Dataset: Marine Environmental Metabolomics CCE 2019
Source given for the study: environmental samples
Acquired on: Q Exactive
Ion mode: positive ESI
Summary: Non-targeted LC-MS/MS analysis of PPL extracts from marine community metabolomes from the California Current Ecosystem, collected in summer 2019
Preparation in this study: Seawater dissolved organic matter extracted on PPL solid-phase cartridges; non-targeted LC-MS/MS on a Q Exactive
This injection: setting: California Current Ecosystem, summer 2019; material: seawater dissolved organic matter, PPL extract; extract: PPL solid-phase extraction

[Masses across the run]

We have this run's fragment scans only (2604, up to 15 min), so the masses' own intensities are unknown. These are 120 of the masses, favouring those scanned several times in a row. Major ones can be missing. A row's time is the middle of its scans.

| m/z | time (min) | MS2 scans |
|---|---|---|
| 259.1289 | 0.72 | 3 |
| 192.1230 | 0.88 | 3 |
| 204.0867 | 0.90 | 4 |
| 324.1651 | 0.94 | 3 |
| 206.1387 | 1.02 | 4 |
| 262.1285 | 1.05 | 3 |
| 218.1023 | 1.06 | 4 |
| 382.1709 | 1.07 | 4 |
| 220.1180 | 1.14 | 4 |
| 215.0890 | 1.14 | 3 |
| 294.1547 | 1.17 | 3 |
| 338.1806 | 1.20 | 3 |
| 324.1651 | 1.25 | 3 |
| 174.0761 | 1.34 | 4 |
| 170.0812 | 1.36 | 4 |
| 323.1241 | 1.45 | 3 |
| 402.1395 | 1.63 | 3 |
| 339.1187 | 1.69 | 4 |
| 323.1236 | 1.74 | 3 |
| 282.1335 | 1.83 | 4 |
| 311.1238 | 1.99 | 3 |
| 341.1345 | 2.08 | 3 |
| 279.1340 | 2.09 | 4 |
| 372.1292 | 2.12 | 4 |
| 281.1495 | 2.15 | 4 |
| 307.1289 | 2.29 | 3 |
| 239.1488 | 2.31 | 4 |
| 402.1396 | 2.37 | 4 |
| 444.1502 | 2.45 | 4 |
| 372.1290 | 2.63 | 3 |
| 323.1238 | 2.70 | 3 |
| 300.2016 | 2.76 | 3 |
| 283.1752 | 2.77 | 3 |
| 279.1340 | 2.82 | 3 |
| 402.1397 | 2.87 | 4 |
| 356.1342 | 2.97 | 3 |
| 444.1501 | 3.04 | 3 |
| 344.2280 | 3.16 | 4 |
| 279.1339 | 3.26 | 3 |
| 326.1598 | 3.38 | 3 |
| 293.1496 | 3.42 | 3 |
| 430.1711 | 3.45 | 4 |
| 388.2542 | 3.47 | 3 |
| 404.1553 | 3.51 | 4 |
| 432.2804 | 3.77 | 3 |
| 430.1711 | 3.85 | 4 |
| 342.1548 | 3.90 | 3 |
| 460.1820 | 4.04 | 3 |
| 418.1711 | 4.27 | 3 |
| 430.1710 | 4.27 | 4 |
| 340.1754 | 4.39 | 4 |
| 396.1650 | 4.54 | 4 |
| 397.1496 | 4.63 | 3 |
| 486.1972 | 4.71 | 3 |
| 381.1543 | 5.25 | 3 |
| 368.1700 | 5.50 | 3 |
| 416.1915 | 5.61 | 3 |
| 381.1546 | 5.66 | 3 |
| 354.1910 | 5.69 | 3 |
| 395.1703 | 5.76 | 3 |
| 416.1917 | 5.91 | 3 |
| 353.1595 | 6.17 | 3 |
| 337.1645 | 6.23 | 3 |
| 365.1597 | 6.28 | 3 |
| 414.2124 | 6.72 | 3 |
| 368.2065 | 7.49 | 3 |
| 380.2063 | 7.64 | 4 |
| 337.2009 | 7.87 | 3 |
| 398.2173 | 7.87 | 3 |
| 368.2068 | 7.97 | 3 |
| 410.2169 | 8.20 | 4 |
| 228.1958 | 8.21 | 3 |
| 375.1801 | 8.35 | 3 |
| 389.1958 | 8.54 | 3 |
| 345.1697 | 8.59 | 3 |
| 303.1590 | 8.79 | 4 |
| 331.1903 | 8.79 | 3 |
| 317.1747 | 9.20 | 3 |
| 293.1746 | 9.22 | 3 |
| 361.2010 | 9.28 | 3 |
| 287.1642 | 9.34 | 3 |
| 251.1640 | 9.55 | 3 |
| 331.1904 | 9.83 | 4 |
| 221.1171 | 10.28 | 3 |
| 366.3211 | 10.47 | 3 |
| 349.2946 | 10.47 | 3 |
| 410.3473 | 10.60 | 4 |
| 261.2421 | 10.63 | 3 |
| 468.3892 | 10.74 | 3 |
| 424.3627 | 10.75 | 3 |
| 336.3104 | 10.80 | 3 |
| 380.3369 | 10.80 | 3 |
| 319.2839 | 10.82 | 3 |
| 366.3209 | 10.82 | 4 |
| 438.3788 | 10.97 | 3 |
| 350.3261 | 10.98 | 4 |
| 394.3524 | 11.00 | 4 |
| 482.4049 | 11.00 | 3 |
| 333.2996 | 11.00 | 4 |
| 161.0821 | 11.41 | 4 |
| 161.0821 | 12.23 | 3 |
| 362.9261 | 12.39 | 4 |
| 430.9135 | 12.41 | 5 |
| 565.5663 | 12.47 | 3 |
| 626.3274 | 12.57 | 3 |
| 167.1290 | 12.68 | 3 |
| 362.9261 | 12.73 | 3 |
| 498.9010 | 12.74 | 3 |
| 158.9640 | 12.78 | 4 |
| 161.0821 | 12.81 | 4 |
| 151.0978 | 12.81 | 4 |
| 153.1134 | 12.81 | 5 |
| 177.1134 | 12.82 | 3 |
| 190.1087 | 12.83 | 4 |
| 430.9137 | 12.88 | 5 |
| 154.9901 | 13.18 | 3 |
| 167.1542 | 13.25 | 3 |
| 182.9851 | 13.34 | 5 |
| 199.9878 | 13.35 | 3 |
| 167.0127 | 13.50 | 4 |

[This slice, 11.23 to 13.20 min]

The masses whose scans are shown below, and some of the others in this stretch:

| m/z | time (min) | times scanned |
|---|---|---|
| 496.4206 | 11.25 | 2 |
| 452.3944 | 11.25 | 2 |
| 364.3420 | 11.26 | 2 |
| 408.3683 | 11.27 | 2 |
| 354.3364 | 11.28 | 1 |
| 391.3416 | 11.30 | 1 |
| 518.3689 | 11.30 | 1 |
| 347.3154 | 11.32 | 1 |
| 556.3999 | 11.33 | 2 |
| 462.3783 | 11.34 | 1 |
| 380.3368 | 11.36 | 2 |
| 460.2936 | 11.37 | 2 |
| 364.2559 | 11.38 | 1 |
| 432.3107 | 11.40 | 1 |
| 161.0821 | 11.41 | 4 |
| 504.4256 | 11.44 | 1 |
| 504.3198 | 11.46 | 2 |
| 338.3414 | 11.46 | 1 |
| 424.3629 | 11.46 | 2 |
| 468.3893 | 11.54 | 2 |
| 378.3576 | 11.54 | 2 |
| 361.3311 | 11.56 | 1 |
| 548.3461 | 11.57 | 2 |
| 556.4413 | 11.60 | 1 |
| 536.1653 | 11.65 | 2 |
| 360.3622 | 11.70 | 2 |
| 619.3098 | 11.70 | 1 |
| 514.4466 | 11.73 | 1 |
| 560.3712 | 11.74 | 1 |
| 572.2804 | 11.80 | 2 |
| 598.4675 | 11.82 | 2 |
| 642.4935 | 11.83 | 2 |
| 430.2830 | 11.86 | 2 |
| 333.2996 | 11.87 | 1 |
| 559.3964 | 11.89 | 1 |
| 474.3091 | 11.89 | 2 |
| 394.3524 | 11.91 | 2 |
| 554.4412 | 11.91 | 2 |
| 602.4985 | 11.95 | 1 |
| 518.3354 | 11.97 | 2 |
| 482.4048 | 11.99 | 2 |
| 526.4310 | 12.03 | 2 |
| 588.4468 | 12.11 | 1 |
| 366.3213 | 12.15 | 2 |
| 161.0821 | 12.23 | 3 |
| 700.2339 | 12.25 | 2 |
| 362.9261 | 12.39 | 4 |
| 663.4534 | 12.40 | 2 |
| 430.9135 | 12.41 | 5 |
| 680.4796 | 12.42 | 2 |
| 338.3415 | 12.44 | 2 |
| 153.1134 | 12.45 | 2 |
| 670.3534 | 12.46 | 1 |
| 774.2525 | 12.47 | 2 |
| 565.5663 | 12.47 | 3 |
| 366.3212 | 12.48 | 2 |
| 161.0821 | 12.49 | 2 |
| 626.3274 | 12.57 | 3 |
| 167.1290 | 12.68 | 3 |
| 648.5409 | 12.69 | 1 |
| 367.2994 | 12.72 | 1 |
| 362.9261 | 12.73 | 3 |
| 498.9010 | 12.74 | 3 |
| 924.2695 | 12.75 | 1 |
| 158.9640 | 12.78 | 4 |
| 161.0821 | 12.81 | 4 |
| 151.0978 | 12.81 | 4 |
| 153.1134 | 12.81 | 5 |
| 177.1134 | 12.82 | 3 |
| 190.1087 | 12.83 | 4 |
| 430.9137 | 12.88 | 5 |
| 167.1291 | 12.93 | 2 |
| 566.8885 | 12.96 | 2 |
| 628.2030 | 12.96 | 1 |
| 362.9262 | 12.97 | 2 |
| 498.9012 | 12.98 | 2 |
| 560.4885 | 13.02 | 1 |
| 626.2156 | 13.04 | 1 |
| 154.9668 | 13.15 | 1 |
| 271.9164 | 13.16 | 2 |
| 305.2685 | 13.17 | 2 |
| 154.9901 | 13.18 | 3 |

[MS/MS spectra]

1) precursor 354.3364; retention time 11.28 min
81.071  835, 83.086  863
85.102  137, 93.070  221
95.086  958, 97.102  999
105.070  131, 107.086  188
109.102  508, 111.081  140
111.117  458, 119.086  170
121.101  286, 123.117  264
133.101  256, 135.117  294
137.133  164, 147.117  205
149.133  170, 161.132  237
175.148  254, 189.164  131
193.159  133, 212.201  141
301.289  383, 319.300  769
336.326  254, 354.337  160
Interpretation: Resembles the [M+H]+ spectrum of a known compound (NCCCCCCCCCCCCCCCC(=O)C1CCCCC1, m/z 338.3417); the precursor differs by +O. Likely C22H43NO2, observed as [M+H]+. The formula is firmer than the structure.
Peak formulas, by exact mass:
  81.071 = C6H9+
  83.086 = C6H11+
  85.102 = C6H13+
  93.070 = C7H9+
  95.086 = C7H11+
  97.102 = C7H13+
  107.086 = C8H11+
  109.102 = C8H13+
  111.081 = C7H11O+
  111.117 = C8H15+
  121.101 = C9H13+
  123.117 = C9H15+
  135.117 = C10H15+
  149.133 = C11H17+
  319.300 = C22H39O+ (H2O + NH3 lost)
  354.337 = precursor

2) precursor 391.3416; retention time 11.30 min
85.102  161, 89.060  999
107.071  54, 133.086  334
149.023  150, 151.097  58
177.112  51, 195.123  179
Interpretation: Composition C22H47O5+; not identified further. Estimated probability 1.00. Likely class: Organooxygen compounds.
Peak formulas, by exact mass:
  85.102 = C6H13+
  107.071 = C4H11O3+
  151.097 = C6H15O4+
  195.123 = C8H19O5+

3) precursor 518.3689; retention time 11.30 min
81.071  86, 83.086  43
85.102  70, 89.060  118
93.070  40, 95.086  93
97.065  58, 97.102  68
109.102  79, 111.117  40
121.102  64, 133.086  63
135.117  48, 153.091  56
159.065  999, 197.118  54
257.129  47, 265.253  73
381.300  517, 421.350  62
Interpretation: Likely formula C27H48O8 ([M+NH4]+, ion C27H52NO8+). Estimated probability 0.94.
Chance of each structure for C27H48O8 [M+NH4]+:
  2,3-diacetyloxypropyl 12-acetyloxyoctadecanoate, CCCCCCC(CCCCCCCCCCC(=O)OCC(COC(C)=O)OC(C)=O)OC(C)=O (0.45)
  1,3-diacetyloxypropan-2-yl 12-acetyloxyoctadecanoate, CCCCCCC(CCCCCCCCCCC(=O)OC(COC(C)=O)COC(C)=O)OC(C)=O (0.07)
  CCCCCCCC(CCCCCCCCCC(=O)OCC(COC(C)=O)OC(C)=O)OC(C)=O (0.06)
  2,3-diacetyloxypropyl 9-acetyloxyoctadecanoate, CCCCCCCCCC(CCCCCCCC(=O)OCC(COC(C)=O)OC(C)=O)OC(C)=O (0.04)
  1,3-diacetyloxypropan-2-yl 10-acetyloxyoctadecanoate, CCCCCCCCC(CCCCCCCCC(=O)OC(COC(C)=O)COC(C)=O)OC(C)=O (0.03)
  other (0.35)
Peak formulas, by exact mass:
  81.071 = C6H9+
  83.086 = C6H11+
  85.102 = C6H13+
  93.070 = C7H9+
  95.086 = C7H11+
  97.065 = C6H9O+
  97.102 = C7H13+
  109.102 = C8H13+
  111.117 = C8H15+
  121.102 = C9H13+
  135.117 = C10H15+
  153.091 = C9H13O2+
  159.065 = C7H11O4+
  197.118 = C11H17O3+
  265.253 = C18H33O+
  381.300 = C23H41O4+

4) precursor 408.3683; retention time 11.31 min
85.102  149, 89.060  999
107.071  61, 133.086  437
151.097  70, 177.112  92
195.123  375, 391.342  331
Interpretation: Tentatively 2-[2-[2-(2-tetradecoxyethoxy)ethoxy]ethoxy]ethanol, CCCCCCCCCCCCCCOCCOCCOCCOCCO or a related isomer (C22H46O5, [M+NH4]+). Estimated probability 0.69. Likely class: Organooxygen compounds.
Peak formulas, by exact mass:
  85.102 = C6H13+
  107.071 = C4H11O3+
  151.097 = C6H15O4+
  195.123 = C8H19O5+
  391.342 = C22H47O5+ (NH3 lost)

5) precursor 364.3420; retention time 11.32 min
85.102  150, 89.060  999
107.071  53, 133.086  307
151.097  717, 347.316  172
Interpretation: Tentatively 2-[2-(2-tetradecoxyethoxy)ethoxy]ethanol, CCCCCCCCCCCCCCOCCOCCOCCO or a related isomer (C20H42O4, [M+NH4]+). Estimated probability 0.61. Likely class: Organooxygen compounds.
Peak formulas, by exact mass:
  85.102 = C6H13+
  107.071 = C4H11O3+
  151.097 = C6H15O4+

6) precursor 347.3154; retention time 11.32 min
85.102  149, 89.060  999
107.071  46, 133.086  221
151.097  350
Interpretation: Elutes with scan 5, and the two masses fit one molecule, C20H42O4, as [M+NH4]+ there and [M+H]+ here. The ion is then C20H43O4+.
Peak formulas, by exact mass:
  85.102 = C6H13+
  107.071 = C4H11O3+
  151.097 = C6H15O4+

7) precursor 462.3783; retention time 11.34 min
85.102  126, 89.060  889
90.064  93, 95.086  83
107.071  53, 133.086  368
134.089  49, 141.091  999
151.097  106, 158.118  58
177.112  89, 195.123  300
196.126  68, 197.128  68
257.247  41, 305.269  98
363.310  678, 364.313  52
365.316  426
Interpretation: Likely formula C25H48O6 ([M+NH4]+, ion C25H52NO6+). Estimated probability 0.87. Likely class: Fatty Acyls. A better scan would help confirm this.
Peak formulas, by exact mass:
  85.102 = C6H13+
  95.086 = C7H11+
  107.071 = C4H11O3+
  141.091 = C8H13O2+
  151.097 = C6H15O4+
  158.118 = C8H16NO2+
  195.123 = C8H19O5+
  305.269 = C17H37O4+

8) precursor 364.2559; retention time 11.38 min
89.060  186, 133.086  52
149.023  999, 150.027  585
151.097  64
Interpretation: Likely formula C22H34O4 ([M+H]+, ion C22H35O4+). The selected precursor is its M+1 isotope peak. Estimated probability 0.73.

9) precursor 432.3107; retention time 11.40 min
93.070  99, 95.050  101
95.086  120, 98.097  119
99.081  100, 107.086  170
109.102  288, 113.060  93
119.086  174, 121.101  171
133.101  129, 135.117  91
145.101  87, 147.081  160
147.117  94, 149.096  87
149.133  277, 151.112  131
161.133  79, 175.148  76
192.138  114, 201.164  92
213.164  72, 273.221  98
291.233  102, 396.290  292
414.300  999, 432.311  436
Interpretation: Composition C26H42NO4+; not identified further. Estimated probability 1.00.
Peak formulas, by exact mass:
  93.070 = C7H9+
  95.050 = C6H7O+
  95.086 = C7H11+
  98.097 = C6H12N+
  99.081 = C6H11O+
  107.086 = C8H11+
  109.102 = C8H13+
  113.060 = C6H9O2+
  119.086 = C9H11+
  121.101 = C9H13+
  133.101 = C10H13+
  135.117 = C10H15+
  147.081 = C10H11O+
  147.117 = C11H15+
  149.096 = C10H13O+
  149.133 = C11H17+
  151.112 = C10H15O+
  161.133 = C12H17+
  175.148 = C13H19+
  192.138 = C12H18NO+
  201.164 = C15H21+
  213.164 = C16H21+
  291.233 = C19H31O2+
  396.290 = C26H38NO2+ (2 H2O lost)
  414.300 = C26H40NO3+ (H2O lost)
  432.311 = precursor

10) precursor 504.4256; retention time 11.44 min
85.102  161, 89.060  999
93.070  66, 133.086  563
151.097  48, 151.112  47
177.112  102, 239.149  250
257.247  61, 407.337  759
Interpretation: Likely formula C28H54O6 ([M+NH4]+, ion C28H58NO6+). Estimated probability 0.74.
Peak formulas, by exact mass:
  85.102 = C6H13+
  93.070 = C7H9+
  151.097 = C6H15O4+
  151.112 = C10H15O+
  239.149 = C10H23O6+
  257.247 = C16H33O2+

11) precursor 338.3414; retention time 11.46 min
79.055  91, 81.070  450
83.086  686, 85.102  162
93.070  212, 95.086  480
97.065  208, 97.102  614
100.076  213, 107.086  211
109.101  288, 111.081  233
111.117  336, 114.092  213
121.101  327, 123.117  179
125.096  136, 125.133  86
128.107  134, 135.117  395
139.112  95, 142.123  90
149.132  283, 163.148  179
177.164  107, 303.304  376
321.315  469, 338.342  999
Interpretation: Composition C22H44NO+; not identified further. Estimated probability 1.00. Likely class: Fatty Acyls.
Peak formulas, by exact mass:
  79.055 = C6H7+
  81.070 = C6H9+
  83.086 = C6H11+
  85.102 = C6H13+
  93.070 = C7H9+
  95.086 = C7H11+
  97.065 = C6H9O+
  97.102 = C7H13+
  100.076 = C5H10NO+
  107.086 = C8H11+
  109.101 = C8H13+
  111.081 = C7H11O+
  111.117 = C8H15+
  114.092 = C6H12NO+
  121.101 = C9H13+
  123.117 = C9H15+
  125.096 = C8H13O+
  125.133 = C9H17+
  128.107 = C7H14NO+
  135.117 = C10H15+
  139.112 = C9H15O+
  142.123 = C8H16NO+
  149.132 = C11H17+
  163.148 = C12H19+
  177.164 = C13H21+
  321.315 = C22H41O+ (NH3 lost)
  338.342 = precursor

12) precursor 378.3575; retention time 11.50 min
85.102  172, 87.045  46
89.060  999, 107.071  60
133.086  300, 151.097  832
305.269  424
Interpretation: Tentatively 2-[2-(2-pentadecoxyethoxy)ethoxy]ethanol, CCCCCCCCCCCCCCCOCCOCCOCCO or a related isomer (C21H44O4, [M+NH4]+). Estimated probability 0.64. Likely class: Organooxygen compounds.
Peak formulas, by exact mass:
  85.102 = C6H13+
  87.045 = C4H7O2+
  107.071 = C4H11O3+
  151.097 = C6H15O4+
  305.269 = C17H37O4+ (C4H11N lost)

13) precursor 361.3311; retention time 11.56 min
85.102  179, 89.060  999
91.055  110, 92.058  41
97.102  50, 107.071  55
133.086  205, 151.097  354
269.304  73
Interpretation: Elutes with scan 12, and the two masses fit one molecule, C21H44O4, as [M+NH4]+ there and [M+H]+ here. That would make the ion C21H45O4+.
Chance of each structure for C21H44O4 [M+H]+:
  2-[2-(2-pentadecoxyethoxy)ethoxy]ethanol, CCCCCCCCCCCCCCCOCCOCCOCCO (0.47)
  other (0.53)
Peak formulas, by exact mass:
  85.102 = C6H13+
  91.055 = C7H7+
  97.102 = C7H13+
  107.071 = C4H11O3+
  151.097 = C6H15O4+

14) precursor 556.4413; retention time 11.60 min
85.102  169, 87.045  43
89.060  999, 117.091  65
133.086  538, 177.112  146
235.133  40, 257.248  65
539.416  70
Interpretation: Composition C28H62NO9+; not identified further. Estimated probability 1.00. Likely class: Organooxygen compounds.
Peak formulas, by exact mass:
  85.102 = C6H13+
  87.045 = C4H7O2+
  89.060 = C4H9O2+
  117.091 = C6H13O2+
  133.086 = C6H13O3+
  177.112 = C8H17O4+
  235.133 = C14H19O3+
  257.248 = C16H33O2+
  539.416 = C28H59O9+ (NH3 lost)

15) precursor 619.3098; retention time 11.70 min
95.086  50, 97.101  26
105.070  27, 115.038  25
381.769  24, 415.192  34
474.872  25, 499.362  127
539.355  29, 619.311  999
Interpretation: Neutral losses: SO3 to 539.355. Fragments with one fitting formula: 105.070 C8H9+, 97.101 C7H13+, 95.086 C7H11+.

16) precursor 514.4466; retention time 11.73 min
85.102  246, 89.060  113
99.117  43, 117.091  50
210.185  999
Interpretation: Formula only (level 4): ion C30H60NO5+; adduct uncertain.
Peak formulas, by exact mass:
  85.102 = C6H13+
  99.117 = C7H15+
  117.091 = C6H13O2+
  210.185 = C13H24NO+

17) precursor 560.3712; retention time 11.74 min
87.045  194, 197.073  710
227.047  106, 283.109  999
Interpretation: Tentative formulas, best first: C29H55NO7P+ 0.69. If right, neutral C29H54NO7P, [M+H]+. Assuming C29H55NO7P+: assigned ions: 283.109 C14H20O4P+, 227.047 C10H12O4P+, 87.045 C4H7O2+.

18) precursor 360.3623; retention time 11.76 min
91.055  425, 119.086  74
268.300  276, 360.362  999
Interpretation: Tentatively Cetalkonium, CCCCCCCCCCCCCCCC[N+](C)(C)Cc1ccccc1 or a related isomer (C25H46N, [M]+). Estimated probability 0.67. Likely class: Benzene and substituted derivatives.
Peak formulas, by exact mass:
  91.055 = C7H7+
  119.086 = C9H11+
  268.300 = C18H38N+ (C7H8 lost)
  360.362 = precursor

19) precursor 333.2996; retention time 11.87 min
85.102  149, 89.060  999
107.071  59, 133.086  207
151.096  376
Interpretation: Tentatively 2-[2-(2-tridecoxyethoxy)ethoxy]ethanol, CCCCCCCCCCCCCOCCOCCOCCO or a related isomer (C19H40O4, [M+H]+). Estimated probability 0.52. Likely class: Organooxygen compounds.
Chance of each structure for C19H40O4 [M+H]+:
  2-[2-(2-tridecoxyethoxy)ethoxy]ethanol, CCCCCCCCCCCCCOCCOCCOCCO (0.37)
  2-[2-[2-(11-methyldodecoxy)ethoxy]ethoxy]ethanol, CC(C)CCCCCCCCCCOCCOCCOCCO (0.04)
  other (0.59)
Peak formulas, by exact mass:
  85.102 = C6H13+
  107.071 = C4H11O3+
  151.096 = C6H15O4+

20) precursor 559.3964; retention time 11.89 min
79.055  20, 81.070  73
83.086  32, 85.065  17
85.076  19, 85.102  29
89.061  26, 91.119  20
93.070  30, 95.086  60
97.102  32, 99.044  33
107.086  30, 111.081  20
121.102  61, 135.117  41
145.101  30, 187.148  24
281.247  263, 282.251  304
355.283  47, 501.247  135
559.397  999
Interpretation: Ion formula probably C32H56NaO6+. This ion alone may not settle the call.

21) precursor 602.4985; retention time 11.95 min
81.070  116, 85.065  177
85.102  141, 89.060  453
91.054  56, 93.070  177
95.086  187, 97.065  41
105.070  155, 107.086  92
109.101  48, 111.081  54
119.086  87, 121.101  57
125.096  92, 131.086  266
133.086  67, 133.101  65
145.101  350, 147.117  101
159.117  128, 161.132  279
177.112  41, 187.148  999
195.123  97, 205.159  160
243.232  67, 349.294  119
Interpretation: Tentative formulas, best first: C34H68NO7+ 0.85. Assuming C34H68NO7+: assigned product ions: 243.232 C15H31O2+, 205.159 C14H21O+, 195.123 C8H19O5+, 187.148 C14H19+, 161.132 C12H17+, 159.117 C12H15+, 147.117 C11H15+, 133.101 C10H13+, 131.086 C10H11+, 125.096 C8H13O+, 121.101 C9H13+, 119.086 C9H11+, 111.081 C7H11O+, 109.101 C8H13+, 107.086 C8H11+, 105.070 C8H9+, 97.065 C6H9O+, 95.086 C7H11+, 93.070 C7H9+, 91.054 C7H7+, 85.102 C6H13+, 85.065 C5H9O+, 81.070 C6H9+.

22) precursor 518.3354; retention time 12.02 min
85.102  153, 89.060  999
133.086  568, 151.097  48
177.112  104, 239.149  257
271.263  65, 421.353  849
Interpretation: [M+NH4]+ of C23H48O9S; probably CCCCCCCCCCCCCOCCOCCOCCOCCOCCOS(=O)(=O)O or a near isomer. Estimated probability 0.70. Likely class: Organic sulfuric acids and derivatives.
Peak formulas, by exact mass:
  85.102 = C6H13+
  89.060 = C4H9O2+
  133.086 = C6H13O3+
  151.097 = C6H15O4+
  177.112 = C8H17O4+
  239.149 = C10H23O6+
  271.263 = C17H35O2+
  421.353 = C23H49O6+ (H3NO3S lost)

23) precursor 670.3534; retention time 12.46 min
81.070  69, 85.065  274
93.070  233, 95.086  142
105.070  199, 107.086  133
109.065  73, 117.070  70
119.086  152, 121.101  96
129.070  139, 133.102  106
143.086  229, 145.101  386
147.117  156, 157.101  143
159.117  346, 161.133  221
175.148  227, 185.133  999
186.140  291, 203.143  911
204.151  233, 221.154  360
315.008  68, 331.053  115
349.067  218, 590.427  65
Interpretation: Fragments with one fitting formula: 161.133 C12H17+, 159.117 C12H15+, 157.101 C12H13+, 147.117 C11H15+, 143.086 C11H11+, 133.102 C10H13+, 129.070 C10H9+, 121.101 C9H13+, 119.086 C9H11+, 117.070 C9H9+, 109.065 C7H9O+, 107.086 C8H11+, 105.070 C8H9+, 95.086 C7H11+, 93.070 C7H9+, 85.065 C5H9O+, 81.070 C6H9+.

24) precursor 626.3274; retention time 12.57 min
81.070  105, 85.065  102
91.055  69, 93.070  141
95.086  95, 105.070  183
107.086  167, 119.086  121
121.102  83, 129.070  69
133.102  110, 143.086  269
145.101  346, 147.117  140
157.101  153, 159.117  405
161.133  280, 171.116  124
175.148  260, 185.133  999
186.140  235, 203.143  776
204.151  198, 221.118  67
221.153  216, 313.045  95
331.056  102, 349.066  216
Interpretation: Fragments with one fitting formula: 161.133 C12H17+, 159.117 C12H15+, 157.101 C12H13+, 147.117 C11H15+, 143.086 C11H11+, 133.102 C10H13+, 129.070 C10H9+, 121.102 C9H13+, 119.086 C9H11+, 107.086 C8H11+, 105.070 C8H9+, 95.086 C7H11+, 93.070 C7H9+, 91.055 C7H7+, 85.065 C5H9O+, 81.070 C6H9+.

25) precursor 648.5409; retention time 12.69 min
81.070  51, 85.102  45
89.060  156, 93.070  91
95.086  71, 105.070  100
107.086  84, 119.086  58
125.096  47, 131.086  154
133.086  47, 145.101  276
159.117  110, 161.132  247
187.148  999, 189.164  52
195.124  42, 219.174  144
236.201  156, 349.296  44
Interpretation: Tentative formulas, best first: C36H74NO8+ 0.70. Assuming C36H74NO8+: assigned ions: 349.296 C19H41O5+, 236.201 C15H26NO+, 219.174 C15H23O+, 195.124 C8H19O5+, 189.164 C14H21+, 187.148 C14H19+, 161.132 C12H17+, 159.117 C12H15+, 131.086 C10H11+, 125.096 C8H13O+, 119.086 C9H11+, 107.086 C8H11+, 105.070 C8H9+, 95.086 C7H11+, 93.070 C7H9+, 85.102 C6H13+, 81.070 C6H9+.

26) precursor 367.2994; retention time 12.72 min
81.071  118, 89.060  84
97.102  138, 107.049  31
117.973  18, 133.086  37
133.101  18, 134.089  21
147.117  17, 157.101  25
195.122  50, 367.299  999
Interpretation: Composition C26H39O+; not identified further. Estimated probability 0.98. Likely class: Steroids and steroid derivatives. A better scan would help confirm this.
Chance of each structure for C26H38O [M+H]+:
  CC(C)C=CC(C)C1CCC2C3C=CC4=CC(=O)CCC4(C)C3CCC12C (0.20)
  CC(C)C=CC(C)C1CCC2C3C(=O)C=C4C=CCCC4(C)C3CCC12C (in silico) (0.06)
  other (0.74)
Peak formulas, by exact mass:
  81.071 = C6H9+
  97.102 = C7H13+
  107.049 = C7H7O+
  133.101 = C10H13+
  147.117 = C11H15+
  157.101 = C12H13+
  367.299 = precursor

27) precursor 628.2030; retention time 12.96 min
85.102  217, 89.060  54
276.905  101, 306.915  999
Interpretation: Fragments with one fitting formula: 89.060 C4H9O2+, 85.102 C6H13+.

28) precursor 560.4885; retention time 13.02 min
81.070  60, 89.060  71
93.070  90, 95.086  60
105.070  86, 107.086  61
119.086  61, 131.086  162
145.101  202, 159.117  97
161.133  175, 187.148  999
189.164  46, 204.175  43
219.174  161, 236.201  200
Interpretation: Tentative formulas, best first: C32H66NO6+ 0.88. If right, neutral C32H62O6, [M+NH4]+. Assuming C32H66NO6+: fragment formulas: 236.201 C15H26NO+, 219.174 C15H23O+, 204.175 C14H22N+, 189.164 C14H21+, 187.148 C14H19+, 161.133 C12H17+, 159.117 C12H15+, 131.086 C10H11+, 119.086 C9H11+, 107.086 C8H11+, 105.070 C8H9+, 95.086 C7H11+, 93.070 C7H9+, 81.070 C6H9+.

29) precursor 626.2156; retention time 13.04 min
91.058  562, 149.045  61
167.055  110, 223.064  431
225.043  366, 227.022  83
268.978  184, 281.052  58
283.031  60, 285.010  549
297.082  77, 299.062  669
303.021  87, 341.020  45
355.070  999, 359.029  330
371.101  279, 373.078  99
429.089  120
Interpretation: Likely siloxane background ion. Estimated probability 0.95.

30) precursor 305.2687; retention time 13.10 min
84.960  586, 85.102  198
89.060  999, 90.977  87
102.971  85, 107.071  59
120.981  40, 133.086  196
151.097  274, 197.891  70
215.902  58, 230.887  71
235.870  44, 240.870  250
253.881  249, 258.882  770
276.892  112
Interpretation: Composition C17H37O4+; not identified further. A better scan would help confirm this. Much of the strong signal is not assigned to this ion.

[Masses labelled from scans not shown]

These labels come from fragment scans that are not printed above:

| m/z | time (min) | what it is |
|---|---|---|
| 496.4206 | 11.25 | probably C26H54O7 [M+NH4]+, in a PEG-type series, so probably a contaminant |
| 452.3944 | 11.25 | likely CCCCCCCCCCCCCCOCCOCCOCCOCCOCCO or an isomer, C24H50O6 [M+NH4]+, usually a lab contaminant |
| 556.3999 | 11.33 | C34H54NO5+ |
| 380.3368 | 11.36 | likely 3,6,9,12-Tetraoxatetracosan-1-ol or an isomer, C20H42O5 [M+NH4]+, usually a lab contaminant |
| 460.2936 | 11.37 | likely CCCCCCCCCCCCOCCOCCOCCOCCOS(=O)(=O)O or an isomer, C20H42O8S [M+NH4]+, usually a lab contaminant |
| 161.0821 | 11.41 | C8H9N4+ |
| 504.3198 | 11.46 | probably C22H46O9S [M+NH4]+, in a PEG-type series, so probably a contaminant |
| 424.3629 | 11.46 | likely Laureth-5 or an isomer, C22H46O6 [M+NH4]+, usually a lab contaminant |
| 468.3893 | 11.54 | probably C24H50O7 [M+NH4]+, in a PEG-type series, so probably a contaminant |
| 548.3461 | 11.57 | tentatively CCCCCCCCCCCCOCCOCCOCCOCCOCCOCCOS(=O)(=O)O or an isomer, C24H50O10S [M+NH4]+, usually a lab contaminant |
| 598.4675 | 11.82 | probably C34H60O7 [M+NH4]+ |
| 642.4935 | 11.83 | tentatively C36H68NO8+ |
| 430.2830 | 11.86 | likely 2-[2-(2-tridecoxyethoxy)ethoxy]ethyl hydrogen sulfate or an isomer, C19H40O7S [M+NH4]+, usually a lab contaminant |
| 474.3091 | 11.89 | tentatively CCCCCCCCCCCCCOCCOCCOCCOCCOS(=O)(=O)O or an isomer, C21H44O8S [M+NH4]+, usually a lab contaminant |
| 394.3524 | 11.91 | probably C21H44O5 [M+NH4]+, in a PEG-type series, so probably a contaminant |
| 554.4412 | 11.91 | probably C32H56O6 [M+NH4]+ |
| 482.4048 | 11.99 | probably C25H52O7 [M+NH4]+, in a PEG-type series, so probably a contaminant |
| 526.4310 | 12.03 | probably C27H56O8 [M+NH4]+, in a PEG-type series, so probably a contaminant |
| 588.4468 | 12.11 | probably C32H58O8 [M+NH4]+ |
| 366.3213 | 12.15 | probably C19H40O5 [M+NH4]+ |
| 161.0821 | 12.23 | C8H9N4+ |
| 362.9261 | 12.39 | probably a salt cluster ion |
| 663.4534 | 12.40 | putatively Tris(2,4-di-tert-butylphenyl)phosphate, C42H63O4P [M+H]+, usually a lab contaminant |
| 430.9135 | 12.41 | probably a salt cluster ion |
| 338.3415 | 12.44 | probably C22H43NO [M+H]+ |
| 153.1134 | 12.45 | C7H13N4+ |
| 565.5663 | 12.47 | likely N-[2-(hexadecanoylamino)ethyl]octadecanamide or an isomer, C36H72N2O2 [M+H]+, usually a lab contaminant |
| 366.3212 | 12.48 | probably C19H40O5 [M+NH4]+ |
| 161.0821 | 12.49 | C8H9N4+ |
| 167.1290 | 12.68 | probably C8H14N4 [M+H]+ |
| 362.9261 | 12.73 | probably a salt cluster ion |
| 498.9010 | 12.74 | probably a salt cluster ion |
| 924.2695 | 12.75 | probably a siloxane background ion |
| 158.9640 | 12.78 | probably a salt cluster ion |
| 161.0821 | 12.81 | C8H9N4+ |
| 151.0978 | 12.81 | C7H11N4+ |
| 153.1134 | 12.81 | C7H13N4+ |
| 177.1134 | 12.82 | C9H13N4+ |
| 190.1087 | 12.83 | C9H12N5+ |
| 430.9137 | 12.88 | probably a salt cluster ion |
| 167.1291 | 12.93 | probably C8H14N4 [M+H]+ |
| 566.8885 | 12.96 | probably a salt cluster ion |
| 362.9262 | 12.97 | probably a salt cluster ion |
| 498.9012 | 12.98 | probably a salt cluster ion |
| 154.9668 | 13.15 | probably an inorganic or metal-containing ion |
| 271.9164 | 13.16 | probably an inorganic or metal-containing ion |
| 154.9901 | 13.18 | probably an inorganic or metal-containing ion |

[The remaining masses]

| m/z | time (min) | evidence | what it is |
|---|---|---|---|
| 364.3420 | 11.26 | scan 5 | tentatively 2-[2-(2-tetradecoxyethoxy)ethoxy]ethanol or an isomer, C20H42O4 [M+NH4]+, usually a lab contaminant |
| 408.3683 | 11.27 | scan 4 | tentatively 2-[2-[2-(2-tetradecoxyethoxy)ethoxy]ethoxy]ethanol or an isomer, C22H46O5 [M+NH4]+, usually a lab contaminant |
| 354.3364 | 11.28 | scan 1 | probably C22H43NO2 [M+H]+ |
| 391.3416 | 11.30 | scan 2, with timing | probably [M+H]+ of the molecule that gives 408.3683 (C22H46O5), usually a lab contaminant |
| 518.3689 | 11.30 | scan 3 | probably C27H48O8 [M+NH4]+ |
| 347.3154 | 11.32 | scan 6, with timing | probably [M+H]+ of the molecule that gives 364.3420 (tentatively 2-[2-(2-tetradecoxyethoxy)ethoxy]ethanol or an isomer), usually a lab contaminant |
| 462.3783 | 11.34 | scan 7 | probably C25H48O6 [M+NH4]+ |
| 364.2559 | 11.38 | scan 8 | perhaps an isotope peak of C22H35O4+ |
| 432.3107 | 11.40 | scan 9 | C26H42NO4+ |
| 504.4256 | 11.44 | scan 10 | probably C28H54O6 [M+NH4]+ |
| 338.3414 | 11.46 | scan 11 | C22H44NO+ |
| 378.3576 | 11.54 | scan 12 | tentatively 2-[2-(2-pentadecoxyethoxy)ethoxy]ethanol or an isomer, C21H44O4 [M+NH4]+, usually a lab contaminant |
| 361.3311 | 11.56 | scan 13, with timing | probably [M+H]+ of the molecule that gives 378.3576 (tentatively 2-[2-(2-pentadecoxyethoxy)ethoxy]ethanol or an isomer), usually a lab contaminant |
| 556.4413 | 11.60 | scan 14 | C28H62NO9+, in a PEG-type series, so probably a contaminant |
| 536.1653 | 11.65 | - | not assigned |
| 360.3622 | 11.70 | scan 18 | tentatively Cetalkonium or an isomer, C25H46N [M]+, usually a lab contaminant |
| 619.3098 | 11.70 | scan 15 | not assigned |
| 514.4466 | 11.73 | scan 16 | C30H60NO5+ |
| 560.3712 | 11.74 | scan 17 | not assigned |
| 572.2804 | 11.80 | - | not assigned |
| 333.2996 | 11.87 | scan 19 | tentatively 2-[2-(2-tridecoxyethoxy)ethoxy]ethanol or an isomer, C19H40O4 [M+H]+, usually a lab contaminant |
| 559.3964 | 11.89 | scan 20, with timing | probably [M+Na]+ of the molecule that gives 554.4412 (C32H56O6) |
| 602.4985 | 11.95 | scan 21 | not assigned |
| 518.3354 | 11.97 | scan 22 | likely CCCCCCCCCCCCCOCCOCCOCCOCCOCCOS(=O)(=O)O or an isomer, C23H48O9S [M+NH4]+, usually a lab contaminant |
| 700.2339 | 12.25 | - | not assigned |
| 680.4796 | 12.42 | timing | probably [M+NH4]+ of the molecule that gives 663.4534 (putatively Tris(2,4-di-tert-butylphenyl)phosphate), usually a lab contaminant |
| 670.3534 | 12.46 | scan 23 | not assigned |
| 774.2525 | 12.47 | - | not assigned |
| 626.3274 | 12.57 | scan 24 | not assigned |
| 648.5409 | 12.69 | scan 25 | not assigned |
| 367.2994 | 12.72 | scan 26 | probably C26H39O+ |
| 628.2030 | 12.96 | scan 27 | not assigned |
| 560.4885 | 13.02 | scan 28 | not assigned |
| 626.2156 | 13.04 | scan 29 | probably a siloxane background ion |
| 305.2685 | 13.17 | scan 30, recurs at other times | probably C17H37O4+ (the spectrum may be mixed) (perhaps background, or a peak's tail) |

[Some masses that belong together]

- At 11.26 min, 2 masses probably come from one molecule, tentatively 2-[2-(2-tetradecoxyethoxy)ethoxy]ethanol or an isomer (C20H42O4), usually a lab contaminant: 364.3420 [M+NH4]+ and 347.3154 [M+H]+.
- At 11.27 min, 2 masses probably come from one molecule, tentatively 2-[2-[2-(2-tetradecoxyethoxy)ethoxy]ethoxy]ethanol or an isomer (C22H46O5), usually a lab contaminant: 408.3683 [M+NH4]+ and 391.3416 [M+H]+.
- At 11.54 min, 2 masses probably come from one molecule, tentatively 2-[2-(2-pentadecoxyethoxy)ethoxy]ethanol or an isomer (C21H44O4), usually a lab contaminant: 378.3576 [M+NH4]+ and 361.3311 [M+H]+.
- At 11.91 min, 2 masses probably come from one molecule, C32H56O6: 554.4412 [M+NH4]+ and 559.3964 [M+Na]+.
- At 12.40 min, 2 masses probably come from one molecule, putatively Tris(2,4-di-tert-butylphenyl)phosphate (C42H63O4P), usually a lab contaminant: 663.4534 [M+H]+ and 680.4796 [M+NH4]+.